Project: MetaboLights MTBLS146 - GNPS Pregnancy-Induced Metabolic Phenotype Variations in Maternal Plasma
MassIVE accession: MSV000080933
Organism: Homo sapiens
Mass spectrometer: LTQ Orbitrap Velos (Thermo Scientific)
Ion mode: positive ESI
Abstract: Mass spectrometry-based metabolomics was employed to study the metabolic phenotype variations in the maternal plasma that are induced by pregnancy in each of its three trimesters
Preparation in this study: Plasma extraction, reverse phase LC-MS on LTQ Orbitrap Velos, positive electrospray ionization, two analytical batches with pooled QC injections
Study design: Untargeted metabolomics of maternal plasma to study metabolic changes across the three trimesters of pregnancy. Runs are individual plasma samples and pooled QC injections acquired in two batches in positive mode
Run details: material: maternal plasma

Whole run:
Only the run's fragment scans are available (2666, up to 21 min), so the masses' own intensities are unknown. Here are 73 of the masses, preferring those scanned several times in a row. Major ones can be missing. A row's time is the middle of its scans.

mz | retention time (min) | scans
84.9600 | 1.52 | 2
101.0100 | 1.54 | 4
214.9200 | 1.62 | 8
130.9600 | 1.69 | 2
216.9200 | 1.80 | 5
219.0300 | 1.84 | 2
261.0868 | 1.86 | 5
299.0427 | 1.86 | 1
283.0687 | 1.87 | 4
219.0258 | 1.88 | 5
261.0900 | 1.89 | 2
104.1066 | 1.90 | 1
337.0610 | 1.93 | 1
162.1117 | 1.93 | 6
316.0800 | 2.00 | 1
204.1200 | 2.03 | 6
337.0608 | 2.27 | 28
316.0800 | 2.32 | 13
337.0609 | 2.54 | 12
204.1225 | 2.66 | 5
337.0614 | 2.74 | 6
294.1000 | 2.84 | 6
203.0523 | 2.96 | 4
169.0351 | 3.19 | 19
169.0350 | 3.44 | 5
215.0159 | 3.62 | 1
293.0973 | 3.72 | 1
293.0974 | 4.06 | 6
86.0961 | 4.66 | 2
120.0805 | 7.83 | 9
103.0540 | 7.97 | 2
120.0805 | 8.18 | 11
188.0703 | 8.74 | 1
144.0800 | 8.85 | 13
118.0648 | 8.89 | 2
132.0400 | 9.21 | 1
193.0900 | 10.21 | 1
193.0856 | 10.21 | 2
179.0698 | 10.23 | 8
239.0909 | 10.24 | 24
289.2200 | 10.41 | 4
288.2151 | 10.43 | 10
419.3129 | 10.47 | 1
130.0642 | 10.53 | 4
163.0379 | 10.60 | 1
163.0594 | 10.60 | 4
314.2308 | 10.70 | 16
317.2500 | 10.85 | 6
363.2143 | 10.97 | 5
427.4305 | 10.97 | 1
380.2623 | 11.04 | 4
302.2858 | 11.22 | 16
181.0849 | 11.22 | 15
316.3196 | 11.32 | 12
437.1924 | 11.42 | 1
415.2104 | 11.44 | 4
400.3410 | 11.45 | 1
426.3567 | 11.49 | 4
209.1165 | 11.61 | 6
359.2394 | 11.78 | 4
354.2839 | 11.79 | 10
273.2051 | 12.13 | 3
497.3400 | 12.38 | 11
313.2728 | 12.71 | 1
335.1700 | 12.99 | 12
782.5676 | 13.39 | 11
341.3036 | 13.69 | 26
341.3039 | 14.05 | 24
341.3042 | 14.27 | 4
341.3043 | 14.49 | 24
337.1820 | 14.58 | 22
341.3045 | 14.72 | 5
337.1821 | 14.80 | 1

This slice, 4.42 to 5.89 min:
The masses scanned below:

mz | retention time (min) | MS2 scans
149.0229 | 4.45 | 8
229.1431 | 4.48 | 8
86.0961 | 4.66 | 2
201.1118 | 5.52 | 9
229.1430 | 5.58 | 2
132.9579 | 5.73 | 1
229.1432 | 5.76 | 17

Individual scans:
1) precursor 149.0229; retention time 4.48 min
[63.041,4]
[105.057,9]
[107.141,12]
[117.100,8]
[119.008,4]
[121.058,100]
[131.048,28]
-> Ion formula probably C8H5O3+. This scan alone may not settle the call. Some main peaks are unassigned, so the spectrum may be mixed.

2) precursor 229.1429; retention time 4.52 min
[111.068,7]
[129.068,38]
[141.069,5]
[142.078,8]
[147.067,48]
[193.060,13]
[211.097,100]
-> Ion formula probably C12H21O4+. This scan alone may not settle the call. Some main peaks are unassigned, so the spectrum may be mixed.

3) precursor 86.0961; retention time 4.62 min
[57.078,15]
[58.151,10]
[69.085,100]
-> Ion formula probably C5H12N+. This scan alone may not settle the call. Some main peaks are unassigned, so the spectrum may be mixed.

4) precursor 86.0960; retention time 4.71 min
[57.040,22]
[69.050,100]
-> Ion formula probably C5H12N+. Some main peaks are unassigned, so the spectrum may be mixed.

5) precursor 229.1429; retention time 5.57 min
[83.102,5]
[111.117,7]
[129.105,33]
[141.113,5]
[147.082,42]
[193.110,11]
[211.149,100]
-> Ion formula probably C12H21O4+. This scan alone may not settle the call. Some main peaks are unassigned, so the spectrum may be mixed.

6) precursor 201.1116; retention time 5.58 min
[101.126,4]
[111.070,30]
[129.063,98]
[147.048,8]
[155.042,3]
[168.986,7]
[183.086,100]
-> Ion formula probably C10H17O4+. This scan alone may not settle the call. Some main peaks are unassigned, so the spectrum may be mixed.

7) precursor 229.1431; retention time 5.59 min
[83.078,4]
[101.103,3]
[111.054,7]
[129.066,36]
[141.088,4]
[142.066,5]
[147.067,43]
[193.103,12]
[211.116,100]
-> Ion formula C12H21O4+; adduct and structure open. This scan alone may not settle the call. Some main peaks are unassigned, so the spectrum may be mixed.

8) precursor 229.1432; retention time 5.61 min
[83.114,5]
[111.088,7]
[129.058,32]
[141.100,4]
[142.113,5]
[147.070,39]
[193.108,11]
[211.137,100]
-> Ion formula probably C12H21O4+. This scan alone may not settle the call. Some main peaks are unassigned, so the spectrum may be mixed.

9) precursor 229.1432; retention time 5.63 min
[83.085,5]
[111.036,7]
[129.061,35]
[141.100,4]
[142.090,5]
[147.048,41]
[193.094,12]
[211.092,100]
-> Ion formula probably C12H21O4+. This scan alone may not settle the call. Some main peaks are unassigned, so the spectrum may be mixed.

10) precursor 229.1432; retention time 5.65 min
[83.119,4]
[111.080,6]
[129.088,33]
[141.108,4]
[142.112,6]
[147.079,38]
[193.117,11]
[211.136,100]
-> Likely formula C12H20O4 ([M+H]+, ion C12H21O4+).

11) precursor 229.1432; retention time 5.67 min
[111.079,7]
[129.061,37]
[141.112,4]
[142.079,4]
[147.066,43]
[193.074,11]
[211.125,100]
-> Ion formula C12H21O4+; adduct and structure open. This scan alone may not settle the call. Some main peaks are unassigned, so the spectrum may be mixed.

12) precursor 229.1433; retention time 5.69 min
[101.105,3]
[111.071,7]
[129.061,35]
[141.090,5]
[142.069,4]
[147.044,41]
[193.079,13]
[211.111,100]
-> Ion formula probably C12H21O4+. This scan alone may not settle the call. Some main peaks are unassigned, so the spectrum may be mixed.

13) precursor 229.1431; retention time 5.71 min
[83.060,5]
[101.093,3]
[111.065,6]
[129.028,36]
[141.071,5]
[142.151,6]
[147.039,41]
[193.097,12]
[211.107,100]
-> Ion formula probably C12H21O4+. This scan alone may not settle the call. Some main peaks are unassigned, so the spectrum may be mixed.

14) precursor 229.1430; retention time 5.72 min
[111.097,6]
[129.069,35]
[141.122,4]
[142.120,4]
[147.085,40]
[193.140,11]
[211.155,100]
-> Ion formula probably C12H21O4+. This scan alone may not settle the call. Some main peaks are unassigned, so the spectrum may be mixed.

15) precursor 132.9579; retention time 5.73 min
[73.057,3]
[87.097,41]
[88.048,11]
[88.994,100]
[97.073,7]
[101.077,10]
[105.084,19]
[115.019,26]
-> Likely inorganic or metal-containing ion. This scan alone may not settle the call. Confidence 0.69.

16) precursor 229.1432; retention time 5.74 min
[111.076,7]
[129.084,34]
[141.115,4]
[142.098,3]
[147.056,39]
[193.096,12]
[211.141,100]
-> Ion formula probably C12H21O4+. This scan alone may not settle the call. Some main peaks are unassigned, so the spectrum may be mixed.

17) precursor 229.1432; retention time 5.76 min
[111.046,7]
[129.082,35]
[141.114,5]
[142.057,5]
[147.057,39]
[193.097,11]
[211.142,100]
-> Ion formula probably C12H21O4+. This scan alone may not settle the call. Some main peaks are unassigned, so the spectrum may be mixed.

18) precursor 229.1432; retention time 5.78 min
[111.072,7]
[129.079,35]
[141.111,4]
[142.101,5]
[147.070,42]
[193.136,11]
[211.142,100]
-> Ion formula probably C12H21O4+. This scan alone may not settle the call. Some main peaks are unassigned, so the spectrum may be mixed.

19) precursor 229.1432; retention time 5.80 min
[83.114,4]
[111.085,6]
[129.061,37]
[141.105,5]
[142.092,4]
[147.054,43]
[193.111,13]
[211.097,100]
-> Ion formula C12H21O4+; adduct and structure open. This scan alone may not settle the call. Some main peaks are unassigned, so the spectrum may be mixed.

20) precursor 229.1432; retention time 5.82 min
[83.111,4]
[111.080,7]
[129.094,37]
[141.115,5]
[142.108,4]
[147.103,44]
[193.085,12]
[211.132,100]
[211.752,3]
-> Ion formula C12H21O4+; adduct and structure open. This scan alone may not settle the call. Confidence 0.90.
Peaks: 111.080 C7H11O+ (loss of C5H10O3); 147.103 C7H15O3+ (loss of C5H6O); 211.132 C12H19O3+ (loss of H2O)

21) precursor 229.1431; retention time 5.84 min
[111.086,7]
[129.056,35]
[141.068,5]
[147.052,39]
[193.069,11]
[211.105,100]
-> Ion formula probably C12H21O4+. This scan alone may not settle the call. Some main peaks are unassigned, so the spectrum may be mixed.

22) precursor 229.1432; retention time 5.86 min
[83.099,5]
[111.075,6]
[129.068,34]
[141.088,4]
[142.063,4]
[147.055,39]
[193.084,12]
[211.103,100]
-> Ion formula C12H21O4+; adduct and structure open. This scan alone may not settle the call. Some main peaks are unassigned, so the spectrum may be mixed.

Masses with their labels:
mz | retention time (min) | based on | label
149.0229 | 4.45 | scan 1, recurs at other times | tentatively C8H5O3+ (the spectrum may be mixed) (perhaps background, or a peak's tail)
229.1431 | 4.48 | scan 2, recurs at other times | tentatively C12H21O4+ (the spectrum may be mixed) (perhaps background, or a peak's tail)
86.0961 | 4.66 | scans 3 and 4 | tentatively C5H12N+ (the spectrum may be mixed)
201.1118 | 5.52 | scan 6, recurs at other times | tentatively C10H17O4+ (the spectrum may be mixed) (perhaps background, or a peak's tail)
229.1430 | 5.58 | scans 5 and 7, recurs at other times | tentatively C12H21O4+ (the spectrum may be mixed) (perhaps background, or a peak's tail)
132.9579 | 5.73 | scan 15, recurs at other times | probably an inorganic or metal-containing ion (perhaps background, or a peak's tail)
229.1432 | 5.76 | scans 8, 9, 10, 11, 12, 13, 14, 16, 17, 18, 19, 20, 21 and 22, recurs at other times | probably C12H20O4 [M+H]+ (perhaps background, or a peak's tail)